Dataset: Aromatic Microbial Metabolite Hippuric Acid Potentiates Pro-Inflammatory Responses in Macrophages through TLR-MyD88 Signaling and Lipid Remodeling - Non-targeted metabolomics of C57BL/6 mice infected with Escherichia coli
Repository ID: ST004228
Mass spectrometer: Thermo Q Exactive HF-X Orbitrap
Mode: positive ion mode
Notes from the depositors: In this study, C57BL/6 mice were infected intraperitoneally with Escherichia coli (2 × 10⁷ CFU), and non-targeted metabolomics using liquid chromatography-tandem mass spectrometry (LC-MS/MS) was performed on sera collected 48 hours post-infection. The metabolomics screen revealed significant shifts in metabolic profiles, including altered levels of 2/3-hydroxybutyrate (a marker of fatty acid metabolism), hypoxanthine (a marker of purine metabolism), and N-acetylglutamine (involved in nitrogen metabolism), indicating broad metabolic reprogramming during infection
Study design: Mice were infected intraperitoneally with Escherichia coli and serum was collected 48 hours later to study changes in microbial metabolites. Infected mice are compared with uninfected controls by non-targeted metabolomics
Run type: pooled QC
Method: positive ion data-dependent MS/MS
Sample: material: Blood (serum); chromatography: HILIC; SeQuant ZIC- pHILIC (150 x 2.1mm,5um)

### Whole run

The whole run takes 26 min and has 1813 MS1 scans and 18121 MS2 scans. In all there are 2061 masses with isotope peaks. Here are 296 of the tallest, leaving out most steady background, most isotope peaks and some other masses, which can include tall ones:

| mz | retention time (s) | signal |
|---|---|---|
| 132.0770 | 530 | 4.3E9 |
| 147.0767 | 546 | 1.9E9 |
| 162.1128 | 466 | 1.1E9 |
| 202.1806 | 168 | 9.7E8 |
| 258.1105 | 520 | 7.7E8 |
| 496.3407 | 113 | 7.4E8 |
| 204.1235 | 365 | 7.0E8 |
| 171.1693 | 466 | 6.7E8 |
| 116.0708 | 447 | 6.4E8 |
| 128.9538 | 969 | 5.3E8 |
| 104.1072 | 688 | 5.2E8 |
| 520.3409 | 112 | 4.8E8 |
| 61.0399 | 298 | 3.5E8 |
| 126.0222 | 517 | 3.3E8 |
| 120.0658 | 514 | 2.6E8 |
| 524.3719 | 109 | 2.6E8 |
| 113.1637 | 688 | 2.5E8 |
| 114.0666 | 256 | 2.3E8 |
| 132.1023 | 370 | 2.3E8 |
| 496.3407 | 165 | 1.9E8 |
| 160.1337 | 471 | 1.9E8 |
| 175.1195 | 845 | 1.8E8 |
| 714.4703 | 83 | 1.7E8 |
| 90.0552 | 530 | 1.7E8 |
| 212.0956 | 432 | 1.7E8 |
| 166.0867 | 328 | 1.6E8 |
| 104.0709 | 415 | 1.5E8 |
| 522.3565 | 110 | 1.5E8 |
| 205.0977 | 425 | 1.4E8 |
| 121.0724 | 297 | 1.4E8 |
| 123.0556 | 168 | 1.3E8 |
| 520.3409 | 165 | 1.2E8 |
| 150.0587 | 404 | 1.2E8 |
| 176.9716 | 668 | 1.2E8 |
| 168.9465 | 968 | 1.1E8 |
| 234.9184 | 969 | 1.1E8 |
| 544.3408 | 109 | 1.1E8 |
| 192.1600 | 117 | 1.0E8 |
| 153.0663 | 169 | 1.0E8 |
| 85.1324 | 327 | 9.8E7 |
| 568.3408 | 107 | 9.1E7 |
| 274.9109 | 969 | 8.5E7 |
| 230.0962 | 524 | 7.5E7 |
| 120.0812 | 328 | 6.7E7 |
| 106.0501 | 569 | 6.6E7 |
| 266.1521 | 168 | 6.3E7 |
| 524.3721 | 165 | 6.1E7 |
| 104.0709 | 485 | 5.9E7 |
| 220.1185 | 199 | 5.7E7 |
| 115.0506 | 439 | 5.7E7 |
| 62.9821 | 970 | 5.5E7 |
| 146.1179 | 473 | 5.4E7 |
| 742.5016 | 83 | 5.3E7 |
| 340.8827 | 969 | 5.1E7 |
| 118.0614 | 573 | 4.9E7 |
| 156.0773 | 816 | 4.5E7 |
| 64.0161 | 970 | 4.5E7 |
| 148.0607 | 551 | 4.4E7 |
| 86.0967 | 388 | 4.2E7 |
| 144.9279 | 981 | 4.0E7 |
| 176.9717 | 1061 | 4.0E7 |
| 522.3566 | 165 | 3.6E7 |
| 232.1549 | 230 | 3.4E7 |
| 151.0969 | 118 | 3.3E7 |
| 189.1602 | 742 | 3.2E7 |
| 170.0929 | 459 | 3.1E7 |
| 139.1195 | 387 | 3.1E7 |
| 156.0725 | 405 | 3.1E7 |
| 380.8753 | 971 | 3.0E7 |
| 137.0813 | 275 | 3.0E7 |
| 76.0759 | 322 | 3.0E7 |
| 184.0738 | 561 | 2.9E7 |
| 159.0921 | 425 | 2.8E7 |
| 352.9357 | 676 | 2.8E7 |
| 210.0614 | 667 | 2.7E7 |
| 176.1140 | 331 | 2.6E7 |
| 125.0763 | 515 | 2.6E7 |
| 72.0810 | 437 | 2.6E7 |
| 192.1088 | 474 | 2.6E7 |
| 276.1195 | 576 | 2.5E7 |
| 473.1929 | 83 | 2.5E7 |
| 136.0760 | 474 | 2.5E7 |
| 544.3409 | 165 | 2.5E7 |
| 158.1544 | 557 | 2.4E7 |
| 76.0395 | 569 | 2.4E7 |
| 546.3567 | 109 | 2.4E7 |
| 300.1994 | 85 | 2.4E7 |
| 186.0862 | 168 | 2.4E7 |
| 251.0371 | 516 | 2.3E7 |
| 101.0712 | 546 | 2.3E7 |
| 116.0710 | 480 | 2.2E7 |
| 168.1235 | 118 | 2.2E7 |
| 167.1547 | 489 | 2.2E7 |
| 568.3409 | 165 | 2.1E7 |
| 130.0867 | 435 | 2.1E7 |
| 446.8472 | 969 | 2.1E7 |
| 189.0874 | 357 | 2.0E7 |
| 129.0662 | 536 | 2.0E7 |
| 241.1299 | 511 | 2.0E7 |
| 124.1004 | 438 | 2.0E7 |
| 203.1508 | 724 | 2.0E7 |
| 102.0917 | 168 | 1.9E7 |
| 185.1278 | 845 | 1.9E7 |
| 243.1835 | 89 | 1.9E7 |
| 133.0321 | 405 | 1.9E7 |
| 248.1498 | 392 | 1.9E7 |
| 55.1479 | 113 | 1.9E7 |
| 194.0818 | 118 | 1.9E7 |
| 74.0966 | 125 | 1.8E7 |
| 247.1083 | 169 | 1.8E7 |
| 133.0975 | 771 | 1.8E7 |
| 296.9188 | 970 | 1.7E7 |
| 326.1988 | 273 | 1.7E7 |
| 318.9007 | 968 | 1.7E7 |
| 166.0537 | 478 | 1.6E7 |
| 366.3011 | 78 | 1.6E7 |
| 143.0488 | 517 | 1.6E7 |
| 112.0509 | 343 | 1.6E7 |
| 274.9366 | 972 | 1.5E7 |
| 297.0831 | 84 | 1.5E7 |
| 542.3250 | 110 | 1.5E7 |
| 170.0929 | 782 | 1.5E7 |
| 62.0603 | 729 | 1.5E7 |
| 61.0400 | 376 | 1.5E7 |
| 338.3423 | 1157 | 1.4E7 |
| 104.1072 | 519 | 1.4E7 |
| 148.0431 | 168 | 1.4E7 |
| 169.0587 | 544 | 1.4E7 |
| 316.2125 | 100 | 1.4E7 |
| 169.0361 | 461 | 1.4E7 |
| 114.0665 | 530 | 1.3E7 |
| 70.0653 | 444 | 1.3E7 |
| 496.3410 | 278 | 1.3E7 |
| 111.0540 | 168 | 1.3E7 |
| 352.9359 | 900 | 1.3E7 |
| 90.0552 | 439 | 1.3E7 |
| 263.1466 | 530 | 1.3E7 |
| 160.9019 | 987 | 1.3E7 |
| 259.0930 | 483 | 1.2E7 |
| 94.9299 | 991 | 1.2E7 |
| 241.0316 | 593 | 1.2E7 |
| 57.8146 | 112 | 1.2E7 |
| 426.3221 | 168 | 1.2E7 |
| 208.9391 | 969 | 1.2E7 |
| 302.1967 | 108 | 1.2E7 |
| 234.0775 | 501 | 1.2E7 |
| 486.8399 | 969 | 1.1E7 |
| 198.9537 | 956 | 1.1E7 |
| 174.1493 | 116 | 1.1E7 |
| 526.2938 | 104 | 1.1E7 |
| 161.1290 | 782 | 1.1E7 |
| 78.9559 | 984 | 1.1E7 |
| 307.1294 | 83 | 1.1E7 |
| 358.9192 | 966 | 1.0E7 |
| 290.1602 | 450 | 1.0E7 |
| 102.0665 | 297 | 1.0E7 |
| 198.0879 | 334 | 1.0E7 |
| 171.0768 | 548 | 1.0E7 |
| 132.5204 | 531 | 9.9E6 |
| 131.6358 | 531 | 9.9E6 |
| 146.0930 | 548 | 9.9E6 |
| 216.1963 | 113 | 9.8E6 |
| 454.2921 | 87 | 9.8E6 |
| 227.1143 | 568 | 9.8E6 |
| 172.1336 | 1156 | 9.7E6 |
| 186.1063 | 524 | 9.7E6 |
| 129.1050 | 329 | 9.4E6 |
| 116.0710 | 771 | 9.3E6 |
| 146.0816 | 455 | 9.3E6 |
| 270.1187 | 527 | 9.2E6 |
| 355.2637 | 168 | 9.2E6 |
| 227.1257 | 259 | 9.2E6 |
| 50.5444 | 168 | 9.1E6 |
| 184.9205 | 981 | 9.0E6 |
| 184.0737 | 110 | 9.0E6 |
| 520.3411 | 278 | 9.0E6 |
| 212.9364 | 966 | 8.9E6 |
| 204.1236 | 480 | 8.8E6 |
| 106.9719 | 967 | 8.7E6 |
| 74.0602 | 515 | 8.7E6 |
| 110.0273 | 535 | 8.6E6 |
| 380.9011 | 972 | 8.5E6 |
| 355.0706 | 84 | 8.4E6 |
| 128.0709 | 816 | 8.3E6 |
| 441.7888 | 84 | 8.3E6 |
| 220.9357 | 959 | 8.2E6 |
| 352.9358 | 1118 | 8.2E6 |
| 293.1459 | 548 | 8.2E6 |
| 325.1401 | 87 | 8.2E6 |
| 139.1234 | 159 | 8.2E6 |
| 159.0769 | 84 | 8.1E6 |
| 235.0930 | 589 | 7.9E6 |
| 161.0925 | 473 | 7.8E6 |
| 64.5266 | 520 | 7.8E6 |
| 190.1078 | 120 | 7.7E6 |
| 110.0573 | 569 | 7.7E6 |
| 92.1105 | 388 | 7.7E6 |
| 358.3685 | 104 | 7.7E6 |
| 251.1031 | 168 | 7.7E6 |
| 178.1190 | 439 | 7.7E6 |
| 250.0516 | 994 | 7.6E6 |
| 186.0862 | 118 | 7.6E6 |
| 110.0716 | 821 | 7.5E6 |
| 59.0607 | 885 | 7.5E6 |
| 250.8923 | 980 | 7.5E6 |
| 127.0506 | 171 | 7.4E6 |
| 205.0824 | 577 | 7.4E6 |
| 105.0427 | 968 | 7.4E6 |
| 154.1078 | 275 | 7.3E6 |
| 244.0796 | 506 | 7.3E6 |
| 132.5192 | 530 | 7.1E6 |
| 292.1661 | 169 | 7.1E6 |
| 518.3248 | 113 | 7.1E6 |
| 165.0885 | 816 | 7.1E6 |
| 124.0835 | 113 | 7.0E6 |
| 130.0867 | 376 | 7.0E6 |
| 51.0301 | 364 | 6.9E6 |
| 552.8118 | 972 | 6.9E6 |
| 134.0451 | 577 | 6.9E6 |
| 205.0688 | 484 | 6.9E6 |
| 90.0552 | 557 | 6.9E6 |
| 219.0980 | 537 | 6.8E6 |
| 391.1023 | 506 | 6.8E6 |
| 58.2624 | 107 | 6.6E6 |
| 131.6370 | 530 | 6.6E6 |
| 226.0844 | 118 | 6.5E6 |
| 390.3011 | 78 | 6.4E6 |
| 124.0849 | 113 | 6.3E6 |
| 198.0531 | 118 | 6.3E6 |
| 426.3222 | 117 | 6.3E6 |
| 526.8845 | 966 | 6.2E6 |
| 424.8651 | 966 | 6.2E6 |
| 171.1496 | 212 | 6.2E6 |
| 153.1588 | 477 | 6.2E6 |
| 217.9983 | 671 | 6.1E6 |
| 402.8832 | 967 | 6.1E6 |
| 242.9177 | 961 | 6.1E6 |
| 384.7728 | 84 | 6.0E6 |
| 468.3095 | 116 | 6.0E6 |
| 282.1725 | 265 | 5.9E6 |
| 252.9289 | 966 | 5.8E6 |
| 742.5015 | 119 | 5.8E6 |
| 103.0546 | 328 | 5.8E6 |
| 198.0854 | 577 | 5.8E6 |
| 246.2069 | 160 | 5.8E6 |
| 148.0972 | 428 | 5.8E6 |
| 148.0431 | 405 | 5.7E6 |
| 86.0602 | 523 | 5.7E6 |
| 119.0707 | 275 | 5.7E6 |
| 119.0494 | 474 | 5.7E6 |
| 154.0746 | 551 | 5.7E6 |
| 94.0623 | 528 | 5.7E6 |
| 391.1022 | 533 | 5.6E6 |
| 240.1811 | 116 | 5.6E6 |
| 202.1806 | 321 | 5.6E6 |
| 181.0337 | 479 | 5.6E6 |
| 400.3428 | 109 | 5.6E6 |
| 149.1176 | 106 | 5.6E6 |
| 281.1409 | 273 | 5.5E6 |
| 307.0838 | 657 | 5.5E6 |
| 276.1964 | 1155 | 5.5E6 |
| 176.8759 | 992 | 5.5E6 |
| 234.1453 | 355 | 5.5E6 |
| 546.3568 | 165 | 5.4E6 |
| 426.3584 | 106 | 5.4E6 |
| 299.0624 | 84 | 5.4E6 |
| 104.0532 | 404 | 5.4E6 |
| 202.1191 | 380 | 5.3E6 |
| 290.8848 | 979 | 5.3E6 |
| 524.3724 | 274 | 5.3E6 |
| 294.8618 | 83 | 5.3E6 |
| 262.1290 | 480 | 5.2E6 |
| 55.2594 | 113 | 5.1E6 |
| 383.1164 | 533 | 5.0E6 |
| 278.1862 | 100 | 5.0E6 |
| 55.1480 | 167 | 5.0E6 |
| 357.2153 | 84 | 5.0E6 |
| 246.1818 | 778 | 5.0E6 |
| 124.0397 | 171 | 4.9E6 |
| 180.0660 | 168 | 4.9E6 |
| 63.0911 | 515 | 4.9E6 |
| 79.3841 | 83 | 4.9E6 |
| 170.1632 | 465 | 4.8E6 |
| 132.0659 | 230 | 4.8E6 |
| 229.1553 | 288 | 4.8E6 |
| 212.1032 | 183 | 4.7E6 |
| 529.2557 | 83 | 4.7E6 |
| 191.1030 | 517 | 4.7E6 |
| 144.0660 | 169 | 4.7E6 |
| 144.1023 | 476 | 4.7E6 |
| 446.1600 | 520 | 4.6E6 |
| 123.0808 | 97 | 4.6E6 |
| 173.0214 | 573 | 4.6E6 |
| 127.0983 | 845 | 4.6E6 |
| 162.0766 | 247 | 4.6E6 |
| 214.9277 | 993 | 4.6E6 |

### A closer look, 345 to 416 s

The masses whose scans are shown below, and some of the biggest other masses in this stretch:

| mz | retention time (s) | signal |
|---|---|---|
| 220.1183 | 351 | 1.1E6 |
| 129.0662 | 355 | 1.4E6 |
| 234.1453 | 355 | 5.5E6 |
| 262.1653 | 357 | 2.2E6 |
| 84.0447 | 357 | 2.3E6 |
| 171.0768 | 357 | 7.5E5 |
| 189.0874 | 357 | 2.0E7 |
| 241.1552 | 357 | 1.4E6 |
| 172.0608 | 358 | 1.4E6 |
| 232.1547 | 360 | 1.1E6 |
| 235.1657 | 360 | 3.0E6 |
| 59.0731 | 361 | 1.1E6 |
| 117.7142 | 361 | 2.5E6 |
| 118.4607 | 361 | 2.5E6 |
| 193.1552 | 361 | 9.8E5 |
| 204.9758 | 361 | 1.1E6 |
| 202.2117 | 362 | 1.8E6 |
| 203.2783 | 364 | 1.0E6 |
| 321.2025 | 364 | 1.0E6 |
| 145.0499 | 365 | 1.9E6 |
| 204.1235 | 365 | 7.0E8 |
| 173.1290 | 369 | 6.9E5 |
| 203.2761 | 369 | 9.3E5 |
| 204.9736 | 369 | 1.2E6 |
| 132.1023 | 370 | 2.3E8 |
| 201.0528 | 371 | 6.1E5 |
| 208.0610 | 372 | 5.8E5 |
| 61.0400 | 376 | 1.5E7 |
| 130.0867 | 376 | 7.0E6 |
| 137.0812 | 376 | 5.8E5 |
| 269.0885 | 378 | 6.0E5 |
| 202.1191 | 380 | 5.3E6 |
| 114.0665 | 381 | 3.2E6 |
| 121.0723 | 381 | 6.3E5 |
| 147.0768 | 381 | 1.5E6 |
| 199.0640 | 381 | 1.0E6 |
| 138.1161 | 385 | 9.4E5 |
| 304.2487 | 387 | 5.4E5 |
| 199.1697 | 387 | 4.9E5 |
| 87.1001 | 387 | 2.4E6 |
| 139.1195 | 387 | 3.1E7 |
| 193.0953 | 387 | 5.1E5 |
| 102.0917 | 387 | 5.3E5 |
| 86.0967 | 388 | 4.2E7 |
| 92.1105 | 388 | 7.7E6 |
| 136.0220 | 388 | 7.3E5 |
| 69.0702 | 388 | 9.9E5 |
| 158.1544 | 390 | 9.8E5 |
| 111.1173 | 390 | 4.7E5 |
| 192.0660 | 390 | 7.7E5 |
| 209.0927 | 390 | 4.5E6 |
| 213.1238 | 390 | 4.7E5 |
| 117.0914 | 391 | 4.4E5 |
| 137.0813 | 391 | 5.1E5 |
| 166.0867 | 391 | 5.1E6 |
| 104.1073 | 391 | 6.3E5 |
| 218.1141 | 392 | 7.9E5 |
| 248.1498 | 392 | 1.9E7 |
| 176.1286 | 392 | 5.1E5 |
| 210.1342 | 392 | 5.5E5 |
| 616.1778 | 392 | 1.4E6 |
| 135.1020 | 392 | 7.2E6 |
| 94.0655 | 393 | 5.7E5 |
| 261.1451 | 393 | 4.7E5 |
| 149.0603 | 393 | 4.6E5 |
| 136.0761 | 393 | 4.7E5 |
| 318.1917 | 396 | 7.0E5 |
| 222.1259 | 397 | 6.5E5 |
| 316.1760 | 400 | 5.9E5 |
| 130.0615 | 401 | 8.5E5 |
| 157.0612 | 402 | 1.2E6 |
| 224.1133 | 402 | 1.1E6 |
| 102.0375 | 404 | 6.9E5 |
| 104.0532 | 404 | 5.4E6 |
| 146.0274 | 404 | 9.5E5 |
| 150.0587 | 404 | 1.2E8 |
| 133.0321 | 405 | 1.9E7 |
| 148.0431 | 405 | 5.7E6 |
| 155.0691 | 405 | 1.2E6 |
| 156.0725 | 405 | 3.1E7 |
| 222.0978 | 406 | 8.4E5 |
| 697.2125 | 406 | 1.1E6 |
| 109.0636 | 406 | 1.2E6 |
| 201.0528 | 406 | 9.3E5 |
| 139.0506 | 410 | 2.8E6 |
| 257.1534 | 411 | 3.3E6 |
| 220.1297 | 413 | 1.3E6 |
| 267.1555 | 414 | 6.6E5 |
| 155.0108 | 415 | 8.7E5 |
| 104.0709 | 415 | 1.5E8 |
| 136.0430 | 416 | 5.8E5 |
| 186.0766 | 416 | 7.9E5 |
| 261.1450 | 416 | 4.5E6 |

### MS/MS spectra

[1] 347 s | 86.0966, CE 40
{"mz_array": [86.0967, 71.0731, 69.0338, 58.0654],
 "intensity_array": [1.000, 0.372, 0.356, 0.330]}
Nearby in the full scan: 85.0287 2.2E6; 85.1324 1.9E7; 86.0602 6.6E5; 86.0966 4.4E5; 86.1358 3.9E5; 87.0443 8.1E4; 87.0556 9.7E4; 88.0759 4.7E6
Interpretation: Composition C5H12N+; not identified further. Confidence 0.99. Class: Organonitrogen compounds.
Peak formulas, by exact mass:
  m/z 58.0654 C3H8N+ (loss of C2H4)
  m/z 86.0967 C5H12N+ (precursor)
Structure candidates, most likely first:
  0.04 1-ethyl-2-methylaziridine, CCN1CC1C as [M+H]+
  0.04 n,n,n-trimethylethenaminium, C=C[N+](C)(C)C as [M]+
  0.04 1-ethyl-1-methylaziridin-1-ium, CC[N+]1(C)CC1 as [M]+
  0.88 something else

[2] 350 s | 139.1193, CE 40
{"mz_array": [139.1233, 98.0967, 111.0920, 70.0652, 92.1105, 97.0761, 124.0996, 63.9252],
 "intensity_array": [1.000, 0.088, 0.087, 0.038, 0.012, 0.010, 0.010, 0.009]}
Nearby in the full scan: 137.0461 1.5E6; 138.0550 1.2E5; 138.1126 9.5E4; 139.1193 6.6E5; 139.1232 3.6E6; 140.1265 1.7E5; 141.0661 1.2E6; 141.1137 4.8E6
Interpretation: Unassigned. The spectrum may be mixed.

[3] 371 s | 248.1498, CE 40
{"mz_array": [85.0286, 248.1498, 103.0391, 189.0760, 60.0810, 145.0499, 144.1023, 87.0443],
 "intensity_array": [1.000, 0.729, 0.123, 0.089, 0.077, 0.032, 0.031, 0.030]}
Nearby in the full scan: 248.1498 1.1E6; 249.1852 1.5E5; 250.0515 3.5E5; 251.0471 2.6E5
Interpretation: Lipid CAR 4:0;O (C11H21NO5, [M+H]+), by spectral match. Only the carbons, unsaturation and extra oxygens of the chain are known. Class: acylcarnitine.
Peak formulas, by exact mass:
  m/z 60.0810 C3H10N+
  m/z 85.0286 C4H5O2+
  m/z 103.0391 C4H7O3+
  m/z 144.1023 C7H14NO2+
  m/z 189.0760 C8H13O5+ (loss of C3H9N)
  m/z 248.1498 C11H22NO5+ (precursor)

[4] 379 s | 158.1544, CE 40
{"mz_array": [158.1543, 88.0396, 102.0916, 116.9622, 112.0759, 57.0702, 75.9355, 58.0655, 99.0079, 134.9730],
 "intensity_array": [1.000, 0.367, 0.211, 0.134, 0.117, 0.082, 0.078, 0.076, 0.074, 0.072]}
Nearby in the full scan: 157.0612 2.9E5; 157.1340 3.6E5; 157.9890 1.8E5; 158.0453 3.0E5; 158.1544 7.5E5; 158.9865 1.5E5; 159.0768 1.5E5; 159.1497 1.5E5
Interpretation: Likely formula C9H19NO ([M+H]+, ion C9H20NO+). The spectrum may be mixed.

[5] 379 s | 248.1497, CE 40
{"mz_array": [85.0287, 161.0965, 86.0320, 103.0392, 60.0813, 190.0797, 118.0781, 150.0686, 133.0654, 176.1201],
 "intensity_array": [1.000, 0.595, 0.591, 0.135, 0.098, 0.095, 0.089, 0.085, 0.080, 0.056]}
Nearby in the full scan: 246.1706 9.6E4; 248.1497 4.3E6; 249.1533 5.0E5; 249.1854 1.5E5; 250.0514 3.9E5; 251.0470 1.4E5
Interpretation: acylcarnitine; CAR 4:0;O; C11H21NO5; [M+H]+. The places of the oxygens and of any double bond are not determined.
Peak formulas, by exact mass:
  m/z 60.0813 C3H10N+
  m/z 85.0287 C4H5O2+
  m/z 103.0392 C4H7O3+
  m/z 133.0654 C9H9O+

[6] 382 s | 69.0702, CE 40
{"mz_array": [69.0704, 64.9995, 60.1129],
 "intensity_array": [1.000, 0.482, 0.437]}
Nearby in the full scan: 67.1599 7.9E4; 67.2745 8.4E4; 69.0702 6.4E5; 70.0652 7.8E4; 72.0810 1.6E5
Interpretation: Best ion formula, uncertain: C5H9+. Another ion of the same compound would help confirm this.

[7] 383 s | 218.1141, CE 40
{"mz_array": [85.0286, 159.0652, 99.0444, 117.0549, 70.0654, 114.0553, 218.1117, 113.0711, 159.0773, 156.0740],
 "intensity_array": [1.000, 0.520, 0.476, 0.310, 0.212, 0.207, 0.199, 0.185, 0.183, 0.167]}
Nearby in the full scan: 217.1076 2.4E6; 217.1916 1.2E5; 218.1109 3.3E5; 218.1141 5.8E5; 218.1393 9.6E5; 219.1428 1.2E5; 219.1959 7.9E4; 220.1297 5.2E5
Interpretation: Tentatively Acetylcitrulline, CC(=O)NC(CCCNC(N)=O)C(=O)O (C8H15N3O4, [M+H]+). Confidence 0.63. Class: Carboxylic acids and derivatives. The spectrum may be mixed.
Peak formulas, by exact mass:
  m/z 70.0654 C4H8N+
  m/z 85.0286 C4H5O2+
  m/z 99.0444 C5H7O2+
  m/z 113.0711 C5H9N2O+
  m/z 114.0553 C5H8NO2+
  m/z 117.0549 C5H9O3+
  m/z 159.0652 C7H11O4+ (loss of CH5N3)
  m/z 159.0773 C6H11N2O3+ (loss of C2H5NO)
  m/z 218.1117 C8H16N3O4+ (precursor)
Structure candidates for C8H15N3O4 [M+H]+, most likely first:
  0.63 Acetylcitrulline, CC(=O)NC(CCCNC(N)=O)C(=O)O
  0.37 something else

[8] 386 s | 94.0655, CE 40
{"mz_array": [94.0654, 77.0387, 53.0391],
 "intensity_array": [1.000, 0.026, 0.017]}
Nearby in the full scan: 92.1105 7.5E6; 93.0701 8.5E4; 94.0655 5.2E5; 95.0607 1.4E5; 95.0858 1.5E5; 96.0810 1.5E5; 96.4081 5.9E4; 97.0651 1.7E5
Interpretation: Composition C6H8N+; not identified further. Possibly formed in the source. Confidence 0.98.
Peak formulas, by exact mass:
  m/z 53.0391 C4H5+ (loss of C2H3N)
  m/z 77.0387 C6H5+ (loss of NH3)
  m/z 94.0654 C6H8N+ (precursor)

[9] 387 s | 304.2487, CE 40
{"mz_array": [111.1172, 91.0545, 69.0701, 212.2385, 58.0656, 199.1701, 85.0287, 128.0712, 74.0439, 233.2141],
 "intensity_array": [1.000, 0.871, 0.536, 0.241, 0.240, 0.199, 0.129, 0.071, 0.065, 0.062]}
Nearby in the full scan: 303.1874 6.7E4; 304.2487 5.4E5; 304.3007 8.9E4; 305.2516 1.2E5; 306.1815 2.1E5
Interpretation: Composition C16H34NO4+; not identified further. Confidence 0.99.
Peak formulas, by exact mass:
  m/z 69.0701 C5H9+
  m/z 85.0287 C4H5O2+
  m/z 91.0545 C7H7+
  m/z 111.1172 C8H15+
  m/z 199.1701 C12H23O2+
  m/z 212.2385 C14H30N+ (loss of C2H4O4)

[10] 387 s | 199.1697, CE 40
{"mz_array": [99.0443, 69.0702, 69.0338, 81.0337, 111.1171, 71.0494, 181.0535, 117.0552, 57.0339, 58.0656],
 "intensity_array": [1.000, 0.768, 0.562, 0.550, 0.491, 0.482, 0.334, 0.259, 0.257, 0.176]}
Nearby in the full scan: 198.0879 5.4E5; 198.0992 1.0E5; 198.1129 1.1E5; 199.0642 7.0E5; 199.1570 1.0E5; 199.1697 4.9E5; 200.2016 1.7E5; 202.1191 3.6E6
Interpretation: Best ion formula, uncertain: C12H23O2+. Confidence 0.88. The spectrum may be mixed.
Peak formulas, by exact mass:
  m/z 57.0339 C3H5O+
  m/z 69.0338 C4H5O+
  m/z 69.0702 C5H9+
  m/z 71.0494 C4H7O+
  m/z 81.0337 C5H5O+
  m/z 99.0443 C5H7O2+
  m/z 111.1171 C8H15+ (loss of C4H8O2)

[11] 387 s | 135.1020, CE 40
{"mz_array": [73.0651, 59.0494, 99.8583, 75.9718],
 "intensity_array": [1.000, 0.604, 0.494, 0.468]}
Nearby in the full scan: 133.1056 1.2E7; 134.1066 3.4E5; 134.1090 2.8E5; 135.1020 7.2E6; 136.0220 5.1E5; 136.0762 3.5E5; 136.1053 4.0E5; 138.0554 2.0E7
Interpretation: Likely formula C6H14O3 ([M+H]+, ion C6H15O3+). Confidence 0.78.
Peak formulas, by exact mass:
  m/z 59.0494 C3H7O+ (loss of C3H8O2)
  m/z 73.0651 C4H9O+ (loss of C2H6O2)
Structure candidates for C6H14O3 [M+H]+, most likely first:
  0.37 1,2,6-Hexanetriol, OCCCCC(O)CO
  0.21 Diglyme, COCCOCCOC
  0.07 2-(2-Ethoxyethoxy)ethanol, CCOCCOCCO
  0.03 hexane-2,3,4-triol, CCC(O)C(O)C(C)O
  0.32 something else

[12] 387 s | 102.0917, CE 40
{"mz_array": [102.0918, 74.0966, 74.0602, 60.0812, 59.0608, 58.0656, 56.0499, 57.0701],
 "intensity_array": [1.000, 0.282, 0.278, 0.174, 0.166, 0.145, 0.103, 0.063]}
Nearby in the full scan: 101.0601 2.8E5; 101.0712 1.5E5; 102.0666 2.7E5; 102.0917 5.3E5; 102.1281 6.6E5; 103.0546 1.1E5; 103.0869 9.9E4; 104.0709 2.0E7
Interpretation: Composition C5H12NO+; not identified further. Confidence 1.00.
Peak formulas, by exact mass:
  m/z 56.0499 C3H6N+ (loss of C2H6O)
  m/z 57.0701 C4H9+ (loss of CH3NO)
  m/z 58.0656 C3H8N+ (loss of C2H4O)
  m/z 60.0812 C3H10N+ (loss of C2H2O)
  m/z 74.0602 C3H8NO+ (loss of C2H4)
  m/z 74.0966 C4H12N+ (loss of CO)
  m/z 102.0918 C5H12NO+ (precursor)

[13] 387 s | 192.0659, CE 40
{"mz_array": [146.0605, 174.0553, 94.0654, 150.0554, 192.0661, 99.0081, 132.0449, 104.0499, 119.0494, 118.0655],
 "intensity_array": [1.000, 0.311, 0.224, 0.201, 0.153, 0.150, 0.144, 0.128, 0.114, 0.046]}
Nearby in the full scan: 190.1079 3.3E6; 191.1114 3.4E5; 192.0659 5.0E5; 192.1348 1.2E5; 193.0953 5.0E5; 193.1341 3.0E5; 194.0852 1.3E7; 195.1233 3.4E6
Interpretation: Likely formula C10H9NO3 ([M+H]+, ion C10H10NO3+). Confidence 0.87.
Peak formulas, by exact mass:
  m/z 94.0654 C6H8N+ (loss of C4H2O3)
  m/z 99.0081 C4H3O3+ (loss of C6H7N)
  m/z 104.0499 C7H6N+ (loss of C3H4O3)
  m/z 118.0655 C8H8N+ (loss of C2H2O3)
  m/z 119.0494 C8H7O+ (loss of C2H3NO2)
  m/z 132.0449 C8H6NO+ (loss of C2H4O2)
  m/z 146.0605 C9H8NO+ (loss of CH2O2)
  m/z 150.0554 C8H8NO2+ (loss of C2H2O)
  m/z 174.0553 C10H8NO2+ (loss of H2O)
  m/z 192.0661 C10H10NO3+ (precursor)

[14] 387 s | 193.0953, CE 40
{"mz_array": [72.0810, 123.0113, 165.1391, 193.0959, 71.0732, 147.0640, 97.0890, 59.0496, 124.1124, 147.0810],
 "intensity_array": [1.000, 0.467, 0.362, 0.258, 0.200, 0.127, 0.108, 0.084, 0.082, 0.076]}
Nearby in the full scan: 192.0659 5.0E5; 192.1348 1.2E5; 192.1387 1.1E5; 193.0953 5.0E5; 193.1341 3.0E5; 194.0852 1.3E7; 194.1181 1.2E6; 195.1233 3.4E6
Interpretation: Best ion formula, uncertain: C8H14N2NaO2+. Another ion of the same compound would help confirm this. Confidence 0.79.
Peak formulas, by exact mass:
  m/z 59.0496 C3H7O+
  m/z 72.0810 C4H10N+
  m/z 124.1124 C8H14N+ (loss of NNaO2)
  m/z 193.0959 C8H14N2NaO2+ (precursor)

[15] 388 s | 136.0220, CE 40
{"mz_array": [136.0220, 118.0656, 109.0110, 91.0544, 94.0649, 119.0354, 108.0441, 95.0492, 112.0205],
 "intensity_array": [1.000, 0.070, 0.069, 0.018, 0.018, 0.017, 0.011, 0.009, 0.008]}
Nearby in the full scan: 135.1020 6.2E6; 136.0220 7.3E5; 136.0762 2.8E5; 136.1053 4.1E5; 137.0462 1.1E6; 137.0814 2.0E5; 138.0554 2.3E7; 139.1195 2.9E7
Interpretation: Best ion formula, uncertain: C7H6NS+. The spectrum may be mixed.

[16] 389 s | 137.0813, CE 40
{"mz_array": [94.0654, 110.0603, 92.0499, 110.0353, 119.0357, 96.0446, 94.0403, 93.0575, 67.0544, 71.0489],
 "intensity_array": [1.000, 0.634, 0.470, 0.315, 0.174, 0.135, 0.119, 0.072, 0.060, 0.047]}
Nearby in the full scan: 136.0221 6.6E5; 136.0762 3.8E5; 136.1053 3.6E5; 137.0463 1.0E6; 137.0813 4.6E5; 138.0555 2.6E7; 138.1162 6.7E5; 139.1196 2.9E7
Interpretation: Low-mass fragments fit 94.0654 C6H8N+, 94.0403 C4H4N3+, 92.0499 C6H6N+. The spectrum may be mixed.

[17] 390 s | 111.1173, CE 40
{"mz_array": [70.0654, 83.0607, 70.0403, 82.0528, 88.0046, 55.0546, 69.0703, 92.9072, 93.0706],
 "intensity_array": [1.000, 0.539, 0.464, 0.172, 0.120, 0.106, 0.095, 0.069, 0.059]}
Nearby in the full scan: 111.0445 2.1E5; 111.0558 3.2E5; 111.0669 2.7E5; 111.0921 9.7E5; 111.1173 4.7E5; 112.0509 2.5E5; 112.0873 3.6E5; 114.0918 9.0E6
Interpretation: Low-mass fragments fit 69.0703 C5H9+, 55.0546 C4H7+. The spectrum may be mixed.

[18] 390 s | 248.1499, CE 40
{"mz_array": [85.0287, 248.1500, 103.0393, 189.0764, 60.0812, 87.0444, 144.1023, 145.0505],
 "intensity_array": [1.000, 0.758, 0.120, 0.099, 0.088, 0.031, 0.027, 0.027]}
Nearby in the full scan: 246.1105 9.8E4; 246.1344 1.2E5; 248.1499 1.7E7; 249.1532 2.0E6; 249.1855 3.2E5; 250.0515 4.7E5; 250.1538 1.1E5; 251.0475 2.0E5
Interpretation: C11H21NO5, seen as [M+H]+: CAR 4:0;O. The places of the oxygens and of any double bond are not determined. Class: acylcarnitine.
Peak formulas, by exact mass:
  m/z 60.0812 C3H10N+
  m/z 85.0287 C4H5O2+
  m/z 103.0393 C4H7O3+
  m/z 144.1023 C7H14NO2+
  m/z 189.0764 C8H13O5+ (loss of C3H9N)
  m/z 248.1500 C11H22NO5+ (precursor)

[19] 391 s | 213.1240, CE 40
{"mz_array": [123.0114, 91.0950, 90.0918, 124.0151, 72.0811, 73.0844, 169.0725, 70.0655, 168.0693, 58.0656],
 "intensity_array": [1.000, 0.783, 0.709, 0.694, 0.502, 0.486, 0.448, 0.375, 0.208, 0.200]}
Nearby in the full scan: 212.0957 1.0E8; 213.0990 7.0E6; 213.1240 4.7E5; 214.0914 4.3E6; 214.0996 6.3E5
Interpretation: Best ion formula, uncertain: C10H17N2O3+. This spectrum alone may not be enough to confirm it. The spectrum may be mixed.

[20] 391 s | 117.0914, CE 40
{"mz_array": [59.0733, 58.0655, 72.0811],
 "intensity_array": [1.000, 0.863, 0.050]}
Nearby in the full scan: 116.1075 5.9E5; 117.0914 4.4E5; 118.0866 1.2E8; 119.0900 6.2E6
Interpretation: Low-mass fragments fit 72.0811 C4H10N+, 58.0655 C3H8N+.

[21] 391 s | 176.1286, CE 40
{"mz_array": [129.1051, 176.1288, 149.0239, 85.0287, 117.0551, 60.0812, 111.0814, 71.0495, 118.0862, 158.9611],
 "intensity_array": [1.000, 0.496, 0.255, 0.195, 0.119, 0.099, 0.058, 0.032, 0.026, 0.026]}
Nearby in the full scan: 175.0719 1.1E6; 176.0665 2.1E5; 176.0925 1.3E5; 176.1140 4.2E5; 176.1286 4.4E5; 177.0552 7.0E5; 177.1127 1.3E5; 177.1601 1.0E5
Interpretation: Best ion formula, uncertain: C8H18NO3+. Much of the strong signal is not assigned to this ion. The spectrum may be mixed.

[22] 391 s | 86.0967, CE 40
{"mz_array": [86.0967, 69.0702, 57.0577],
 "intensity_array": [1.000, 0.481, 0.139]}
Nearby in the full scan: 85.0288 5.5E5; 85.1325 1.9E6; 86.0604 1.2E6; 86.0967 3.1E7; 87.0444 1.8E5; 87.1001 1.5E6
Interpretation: Best ion formula, uncertain: C5H12N+. Confidence 0.74.
Peak formulas, by exact mass:
  m/z 69.0702 C5H9+ (loss of NH3)
  m/z 86.0967 C5H12N+ (precursor)
Structure candidates for C5H11N [M+H]+, most likely first:
  0.20 Piperidine, C1CCNCC1
  0.04 pent-1-en-2-amine, C=C(N)CCC
  0.76 something else

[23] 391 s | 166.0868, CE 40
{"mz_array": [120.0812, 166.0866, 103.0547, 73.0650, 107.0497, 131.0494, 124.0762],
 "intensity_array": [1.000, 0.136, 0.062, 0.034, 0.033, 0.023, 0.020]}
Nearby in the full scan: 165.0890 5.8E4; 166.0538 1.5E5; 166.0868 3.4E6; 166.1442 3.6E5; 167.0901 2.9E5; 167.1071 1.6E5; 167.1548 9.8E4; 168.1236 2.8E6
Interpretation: Composition C9H12NO2+; not identified further. Confidence 1.00. Class: Carboxylic acids and derivatives.
Peak formulas, by exact mass:
  m/z 103.0547 C8H7+ (loss of CH5NO2)
  m/z 120.0812 C8H10N+ (loss of CH2O2)
  m/z 166.0866 C9H12NO2+ (precursor)

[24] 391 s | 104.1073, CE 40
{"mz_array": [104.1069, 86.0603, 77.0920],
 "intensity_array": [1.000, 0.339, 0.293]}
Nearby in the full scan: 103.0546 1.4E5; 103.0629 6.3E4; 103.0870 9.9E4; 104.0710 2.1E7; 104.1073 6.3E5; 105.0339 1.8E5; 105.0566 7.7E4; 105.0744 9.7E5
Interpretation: Best ion formula, uncertain: C5H14NO+. This scan alone may not settle the call. The spectrum may be mixed.

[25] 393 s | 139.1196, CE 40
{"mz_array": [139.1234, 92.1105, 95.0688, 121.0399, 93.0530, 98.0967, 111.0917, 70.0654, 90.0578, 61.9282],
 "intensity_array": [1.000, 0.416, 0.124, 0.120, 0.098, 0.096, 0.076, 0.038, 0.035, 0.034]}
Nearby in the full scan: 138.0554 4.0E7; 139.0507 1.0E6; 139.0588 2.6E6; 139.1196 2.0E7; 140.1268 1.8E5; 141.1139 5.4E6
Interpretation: Unknown.

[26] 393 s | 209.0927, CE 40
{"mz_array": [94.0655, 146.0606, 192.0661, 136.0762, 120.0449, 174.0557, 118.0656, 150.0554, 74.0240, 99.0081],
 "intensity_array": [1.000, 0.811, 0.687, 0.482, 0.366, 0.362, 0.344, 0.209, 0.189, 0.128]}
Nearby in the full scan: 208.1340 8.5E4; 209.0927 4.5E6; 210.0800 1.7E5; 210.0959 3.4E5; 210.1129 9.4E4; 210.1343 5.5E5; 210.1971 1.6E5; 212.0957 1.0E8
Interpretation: [M+H]+, C10H12N2O3, Nc1ccccc1C(=O)CC(N)C(=O)O, Kynurenine [level 2]. Class: Organic oxygen compounds / Organooxygen compounds.
Peak formulas, by exact mass:
  m/z 74.0240 C2H4NO2+
  m/z 94.0655 C6H8N+
  m/z 99.0081 C4H3O3+
  m/z 118.0656 C8H8N+ (loss of C2H5NO3)
  m/z 120.0449 C7H6NO+ (loss of C3H7NO2)
  m/z 136.0762 C8H10NO+ (loss of C2H3NO2)
  m/z 146.0606 C9H8NO+ (loss of CH5NO2)
  m/z 150.0554 C8H8NO2+ (loss of C2H5NO)
  m/z 174.0557 C10H8NO2+ (loss of H2O + NH3)
  m/z 192.0661 C10H10NO3+ (loss of NH3)

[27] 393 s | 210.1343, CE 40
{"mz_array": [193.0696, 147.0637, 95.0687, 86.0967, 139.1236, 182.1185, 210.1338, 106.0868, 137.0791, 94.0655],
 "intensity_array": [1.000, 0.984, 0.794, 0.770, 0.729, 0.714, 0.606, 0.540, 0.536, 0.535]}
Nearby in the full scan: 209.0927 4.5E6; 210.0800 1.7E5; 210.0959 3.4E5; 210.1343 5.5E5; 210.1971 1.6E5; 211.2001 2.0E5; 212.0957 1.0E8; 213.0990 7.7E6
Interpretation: Best ion formula, uncertain: C8H20NO5+. This spectrum alone may not be enough to confirm it. The spectrum may be mixed.

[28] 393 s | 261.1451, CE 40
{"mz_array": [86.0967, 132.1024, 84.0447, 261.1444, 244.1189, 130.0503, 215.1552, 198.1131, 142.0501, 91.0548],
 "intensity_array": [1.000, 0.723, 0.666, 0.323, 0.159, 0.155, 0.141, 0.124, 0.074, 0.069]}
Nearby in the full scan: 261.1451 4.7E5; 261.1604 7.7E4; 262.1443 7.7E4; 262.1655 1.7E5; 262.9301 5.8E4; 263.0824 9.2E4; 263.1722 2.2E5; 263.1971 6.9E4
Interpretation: [M+H]+, C11H20N2O5, CC(C)CC(NC(=O)CCC(N)C(=O)O)C(=O)O, gamma-Glutamylleucine [level 2] Regioisomers cannot be ruled out by MS2. Class: Carboxylic acids and derivatives.
Peak formulas, by exact mass:
  m/z 84.0447 C4H6NO+
  m/z 86.0967 C5H12N+
  m/z 130.0503 C5H8NO3+
  m/z 132.1024 C6H14NO2+
  m/z 142.0501 C6H8NO3+
  m/z 198.1131 C10H16NO3+ (loss of CH5NO2)
  m/z 244.1189 C11H18NO5+ (loss of NH3)
  m/z 261.1444 C11H21N2O5+ (precursor)

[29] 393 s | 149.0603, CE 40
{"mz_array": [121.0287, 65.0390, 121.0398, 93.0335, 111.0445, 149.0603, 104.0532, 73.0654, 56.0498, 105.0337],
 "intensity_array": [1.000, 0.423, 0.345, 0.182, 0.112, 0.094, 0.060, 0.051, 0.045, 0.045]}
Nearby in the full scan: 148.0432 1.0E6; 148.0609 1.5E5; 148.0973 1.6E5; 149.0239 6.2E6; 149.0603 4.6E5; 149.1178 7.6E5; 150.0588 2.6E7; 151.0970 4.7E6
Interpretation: Composition C9H9O2+; not identified further. Confidence 1.00.
Peak formulas, by exact mass:
  m/z 65.0390 C5H5+ (loss of C4H4O2)
  m/z 93.0335 C6H5O+ (loss of C3H4O)
  m/z 105.0337 C7H5O+ (loss of C2H4O)
  m/z 111.0445 C6H7O2+ (loss of C3H2)
  m/z 121.0287 C7H5O2+ (loss of C2H4)
  m/z 149.0603 C9H9O2+ (precursor)
Structure candidates for C9H10O3 [M+H-H2O]+, most likely first:
  0.19 Ethyl salicylate, CCOC(=O)c1ccccc1O
  0.03 2-Ethoxybenzoic acid, CCOc1ccccc1C(=O)O
  0.78 something else

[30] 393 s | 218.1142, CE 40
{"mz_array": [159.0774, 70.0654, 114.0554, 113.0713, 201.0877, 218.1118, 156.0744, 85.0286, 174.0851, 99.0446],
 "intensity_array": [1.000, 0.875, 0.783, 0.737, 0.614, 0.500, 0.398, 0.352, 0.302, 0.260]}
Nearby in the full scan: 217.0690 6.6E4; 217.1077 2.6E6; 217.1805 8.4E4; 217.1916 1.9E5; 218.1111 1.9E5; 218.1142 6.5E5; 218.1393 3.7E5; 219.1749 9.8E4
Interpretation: Formula C8H15N3O4, ion [M+H]+. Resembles Acetylcitrulline (CC(=O)NC(CCCNC(N)=O)C(=O)O) but not peak for peak; possibly an isomer. Compound class: Organic acids and derivatives / Carboxylic acids and derivatives.
Peak formulas, by exact mass:
  m/z 70.0654 C4H8N+
  m/z 113.0713 C5H9N2O+
  m/z 114.0554 C5H8NO2+
  m/z 159.0774 C6H11N2O3+ (loss of C2H5NO)
  m/z 201.0877 C8H13N2O4+ (loss of NH3)
  m/z 218.1118 C8H16N3O4+ (precursor)

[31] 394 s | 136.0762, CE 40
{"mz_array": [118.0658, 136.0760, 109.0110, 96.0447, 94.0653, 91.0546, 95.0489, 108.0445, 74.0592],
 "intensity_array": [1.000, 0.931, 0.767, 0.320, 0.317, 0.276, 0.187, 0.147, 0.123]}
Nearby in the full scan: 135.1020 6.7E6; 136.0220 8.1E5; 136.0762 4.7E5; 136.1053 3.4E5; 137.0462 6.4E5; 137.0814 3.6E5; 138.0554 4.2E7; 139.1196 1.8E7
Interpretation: Elutes with scan 26, which has this ion among its fragments, so it may be a piece broken off in the ion source. Going by this scan only: Losses from the precursor: H2O to 118.0658, C2H2O to 94.0653. Low-mass fragments fit 118.0658 C8H8N+, 108.0445 C6H6NO+, 96.0447 C5H6NO+, 94.0653 C6H8N+, 91.0546 C7H7+. The spectrum may be mixed.

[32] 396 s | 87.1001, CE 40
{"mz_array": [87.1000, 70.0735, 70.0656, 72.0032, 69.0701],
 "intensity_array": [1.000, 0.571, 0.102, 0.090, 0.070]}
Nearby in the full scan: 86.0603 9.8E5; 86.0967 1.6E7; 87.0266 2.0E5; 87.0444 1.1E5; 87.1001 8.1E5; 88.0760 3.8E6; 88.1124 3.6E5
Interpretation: Best ion formula, uncertain: C5H12N+. What was isolated is the M+1 isotope of that ion.

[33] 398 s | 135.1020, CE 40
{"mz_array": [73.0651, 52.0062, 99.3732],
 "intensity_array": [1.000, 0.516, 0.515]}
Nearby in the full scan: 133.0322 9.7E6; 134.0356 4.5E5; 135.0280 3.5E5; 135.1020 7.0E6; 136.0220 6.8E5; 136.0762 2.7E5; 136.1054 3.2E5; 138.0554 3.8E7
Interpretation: Composition C6H15O3+; not identified further. This scan alone may not settle the call. Much of the strong signal is not assigned to this ion.

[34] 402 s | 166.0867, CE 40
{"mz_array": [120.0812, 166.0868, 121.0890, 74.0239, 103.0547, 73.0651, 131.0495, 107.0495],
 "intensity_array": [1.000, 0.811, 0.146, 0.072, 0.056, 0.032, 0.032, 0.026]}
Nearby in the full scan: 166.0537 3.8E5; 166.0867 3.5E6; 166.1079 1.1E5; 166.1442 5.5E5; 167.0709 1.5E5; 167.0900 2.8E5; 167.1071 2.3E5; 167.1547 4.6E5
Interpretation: Composition C9H12NO2+; not identified further. Confidence 1.00. Class: Carboxylic acids and derivatives.
Peak formulas, by exact mass:
  m/z 74.0239 C2H4NO2+ (loss of C7H8)
  m/z 103.0547 C8H7+ (loss of CH5NO2)
  m/z 120.0812 C8H10N+ (loss of CH2O2)
  m/z 121.0890 C8H11N+•
  m/z 166.0868 C9H12NO2+ (precursor)

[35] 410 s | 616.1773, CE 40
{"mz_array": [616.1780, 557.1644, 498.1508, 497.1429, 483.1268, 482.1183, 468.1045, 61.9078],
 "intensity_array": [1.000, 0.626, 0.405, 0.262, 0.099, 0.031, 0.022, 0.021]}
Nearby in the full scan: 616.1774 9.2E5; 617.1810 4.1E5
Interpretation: Formula candidates: C40H26NO6+ 0.32.

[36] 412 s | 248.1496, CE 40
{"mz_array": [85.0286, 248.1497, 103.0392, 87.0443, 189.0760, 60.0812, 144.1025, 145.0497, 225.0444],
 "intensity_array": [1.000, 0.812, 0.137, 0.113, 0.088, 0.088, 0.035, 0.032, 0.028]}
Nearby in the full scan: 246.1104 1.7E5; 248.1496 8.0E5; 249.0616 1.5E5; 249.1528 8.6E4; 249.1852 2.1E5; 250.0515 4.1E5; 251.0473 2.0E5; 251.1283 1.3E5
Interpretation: [M+H]+ of CAR 4:0;O, C11H21NO5; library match, given at the level the spectrum supports. Belongs to acylcarnitine.
Peak formulas, by exact mass:
  m/z 60.0812 C3H10N+
  m/z 85.0286 C4H5O2+
  m/z 103.0392 C4H7O3+
  m/z 144.1025 C7H14NO2+
  m/z 189.0760 C8H13O5+ (loss of C3H9N)
  m/z 248.1497 C11H22NO5+ (precursor)

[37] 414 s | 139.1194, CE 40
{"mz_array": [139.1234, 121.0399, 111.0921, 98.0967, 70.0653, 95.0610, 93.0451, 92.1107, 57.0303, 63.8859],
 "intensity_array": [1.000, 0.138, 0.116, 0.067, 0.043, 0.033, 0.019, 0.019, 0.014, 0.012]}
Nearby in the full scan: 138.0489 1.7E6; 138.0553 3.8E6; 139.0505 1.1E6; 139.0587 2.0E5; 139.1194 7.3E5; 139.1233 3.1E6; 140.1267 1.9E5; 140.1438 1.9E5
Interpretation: No annotation. The spectrum may be mixed.

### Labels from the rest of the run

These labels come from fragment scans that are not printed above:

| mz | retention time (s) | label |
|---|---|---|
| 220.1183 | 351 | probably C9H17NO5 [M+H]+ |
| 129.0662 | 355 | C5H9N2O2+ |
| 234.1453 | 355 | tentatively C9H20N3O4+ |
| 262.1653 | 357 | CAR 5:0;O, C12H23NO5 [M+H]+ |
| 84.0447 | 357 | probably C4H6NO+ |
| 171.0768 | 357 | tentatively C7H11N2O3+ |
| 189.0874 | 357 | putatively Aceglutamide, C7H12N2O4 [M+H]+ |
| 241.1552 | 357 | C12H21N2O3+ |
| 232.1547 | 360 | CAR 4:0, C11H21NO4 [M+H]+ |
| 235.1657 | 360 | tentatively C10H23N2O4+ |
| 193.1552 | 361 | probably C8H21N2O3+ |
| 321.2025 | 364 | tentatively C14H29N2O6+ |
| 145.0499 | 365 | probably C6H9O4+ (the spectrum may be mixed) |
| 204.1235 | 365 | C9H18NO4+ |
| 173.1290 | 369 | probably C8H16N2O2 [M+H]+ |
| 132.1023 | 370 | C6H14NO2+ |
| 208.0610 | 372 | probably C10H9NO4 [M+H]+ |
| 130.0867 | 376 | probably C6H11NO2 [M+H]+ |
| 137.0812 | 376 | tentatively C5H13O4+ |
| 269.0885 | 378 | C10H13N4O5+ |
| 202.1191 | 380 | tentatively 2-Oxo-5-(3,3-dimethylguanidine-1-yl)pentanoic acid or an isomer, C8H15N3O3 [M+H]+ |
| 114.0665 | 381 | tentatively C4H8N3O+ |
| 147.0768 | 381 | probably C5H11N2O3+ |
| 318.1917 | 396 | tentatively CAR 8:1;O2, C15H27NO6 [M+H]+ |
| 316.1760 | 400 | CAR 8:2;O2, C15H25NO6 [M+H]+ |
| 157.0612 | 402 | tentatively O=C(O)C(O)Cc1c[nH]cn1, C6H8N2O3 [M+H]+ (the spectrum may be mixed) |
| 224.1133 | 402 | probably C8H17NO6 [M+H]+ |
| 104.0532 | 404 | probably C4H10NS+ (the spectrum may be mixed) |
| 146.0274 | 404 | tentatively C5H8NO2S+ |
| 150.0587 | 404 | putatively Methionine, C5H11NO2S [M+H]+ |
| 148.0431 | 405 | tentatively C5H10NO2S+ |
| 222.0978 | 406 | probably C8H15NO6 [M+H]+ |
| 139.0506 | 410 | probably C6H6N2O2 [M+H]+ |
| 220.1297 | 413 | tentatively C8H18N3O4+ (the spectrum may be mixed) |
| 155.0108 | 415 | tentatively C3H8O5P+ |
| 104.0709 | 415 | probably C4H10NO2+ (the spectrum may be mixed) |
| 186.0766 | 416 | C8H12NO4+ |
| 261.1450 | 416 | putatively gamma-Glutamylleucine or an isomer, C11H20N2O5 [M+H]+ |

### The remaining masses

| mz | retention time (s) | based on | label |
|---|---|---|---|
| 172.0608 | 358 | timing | probably [M+H-NH3]+ of the molecule that gives 189.0874 (putatively Aceglutamide) |
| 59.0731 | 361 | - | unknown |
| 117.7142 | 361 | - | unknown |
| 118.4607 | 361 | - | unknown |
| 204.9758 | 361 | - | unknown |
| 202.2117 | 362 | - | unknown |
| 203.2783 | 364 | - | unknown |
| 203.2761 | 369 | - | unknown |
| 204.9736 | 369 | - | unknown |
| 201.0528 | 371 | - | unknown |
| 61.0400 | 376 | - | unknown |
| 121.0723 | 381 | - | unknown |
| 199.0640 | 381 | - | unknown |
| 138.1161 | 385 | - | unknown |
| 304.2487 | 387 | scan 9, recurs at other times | C16H34NO4+ (perhaps background, or a peak's tail) |
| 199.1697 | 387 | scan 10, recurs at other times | tentatively C12H23O2+ (the spectrum may be mixed) (perhaps background, or a peak's tail) |
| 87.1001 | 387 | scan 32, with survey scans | probably an isotope peak of 86.0967 |
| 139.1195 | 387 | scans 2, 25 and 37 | unknown |
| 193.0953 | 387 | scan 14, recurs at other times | tentatively C8H14N2NaO2+ (perhaps background, or a peak's tail) |
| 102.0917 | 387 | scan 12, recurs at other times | C5H12NO+ (perhaps background, or a peak's tail) |
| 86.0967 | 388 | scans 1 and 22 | C5H12N+ |
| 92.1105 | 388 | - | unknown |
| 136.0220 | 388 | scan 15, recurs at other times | tentatively C7H6NS+ (the spectrum may be mixed) (perhaps background, or a peak's tail) |
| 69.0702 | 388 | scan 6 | tentatively C5H9+ |
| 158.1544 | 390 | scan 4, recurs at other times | probably C9H19NO [M+H]+ (the spectrum may be mixed) (perhaps background, or a peak's tail) |
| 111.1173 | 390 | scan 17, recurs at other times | unknown (perhaps background, or a peak's tail) |
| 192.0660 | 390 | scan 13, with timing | probably [M+H-NH3]+ of the molecule that gives 209.0927 (putatively Kynurenine) |
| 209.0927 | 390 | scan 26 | putatively Kynurenine, C10H12N2O3 [M+H]+ |
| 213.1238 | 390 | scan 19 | tentatively C10H17N2O3+ (the spectrum may be mixed) |
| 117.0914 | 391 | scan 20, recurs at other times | unknown (perhaps background, or a peak's tail) |
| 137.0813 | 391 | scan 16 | unknown |
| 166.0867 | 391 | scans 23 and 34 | C9H12NO2+ |
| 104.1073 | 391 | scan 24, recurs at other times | tentatively C5H14NO+ (the spectrum may be mixed) (perhaps background, or a peak's tail) |
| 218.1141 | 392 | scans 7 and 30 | tentatively Acetylcitrulline, C8H15N3O4 [M+H]+ (the spectrum may be mixed) |
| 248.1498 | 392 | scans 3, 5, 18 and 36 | putatively CAR 4:0;O, C11H21NO5 [M+H]+ |
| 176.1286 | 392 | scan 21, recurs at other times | tentatively C8H18NO3+ (the spectrum may be mixed) (perhaps background, or a peak's tail) |
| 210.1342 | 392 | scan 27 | tentatively C8H20NO5+ (the spectrum may be mixed) |
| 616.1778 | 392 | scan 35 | unknown |
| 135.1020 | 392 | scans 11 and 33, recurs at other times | probably C6H14O3 [M+H]+ (perhaps background, or a peak's tail) |
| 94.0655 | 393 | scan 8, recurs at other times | probably C6H8N+ (perhaps background, or a peak's tail) |
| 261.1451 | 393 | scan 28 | putatively gamma-Glutamylleucine or an isomer, C11H20N2O5 [M+H]+ |
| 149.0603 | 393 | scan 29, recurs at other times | C9H9O2+ (perhaps background, or a peak's tail) |
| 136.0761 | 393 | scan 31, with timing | probably an in-source fragment of the molecule that gives 209.0927 (putatively Kynurenine) |
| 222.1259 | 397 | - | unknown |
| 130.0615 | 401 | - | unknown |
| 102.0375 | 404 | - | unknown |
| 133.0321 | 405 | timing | probably [M+H-NH3]+ of the molecule that gives 150.0587 (putatively Methionine) |
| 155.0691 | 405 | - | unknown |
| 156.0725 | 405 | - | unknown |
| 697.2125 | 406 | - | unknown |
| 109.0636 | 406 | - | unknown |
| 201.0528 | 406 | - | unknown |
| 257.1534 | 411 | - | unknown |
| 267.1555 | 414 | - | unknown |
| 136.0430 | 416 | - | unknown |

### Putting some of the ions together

- At 357 s, 2 masses probably come from one molecule, putatively Aceglutamide (C7H12N2O4): 189.0874 [M+H]+ and 172.0608 [M+H-NH3]+.
- At 390 s, 3 masses probably come from one molecule, putatively Kynurenine (C10H12N2O3): 209.0927 [M+H]+, 192.0660 [M+H-NH3]+ and 136.0761 fragment.
- At 404 s, 2 masses probably come from one molecule, putatively Methionine (C5H11NO2S): 150.0587 [M+H]+ and 133.0321 [M+H-NH3]+.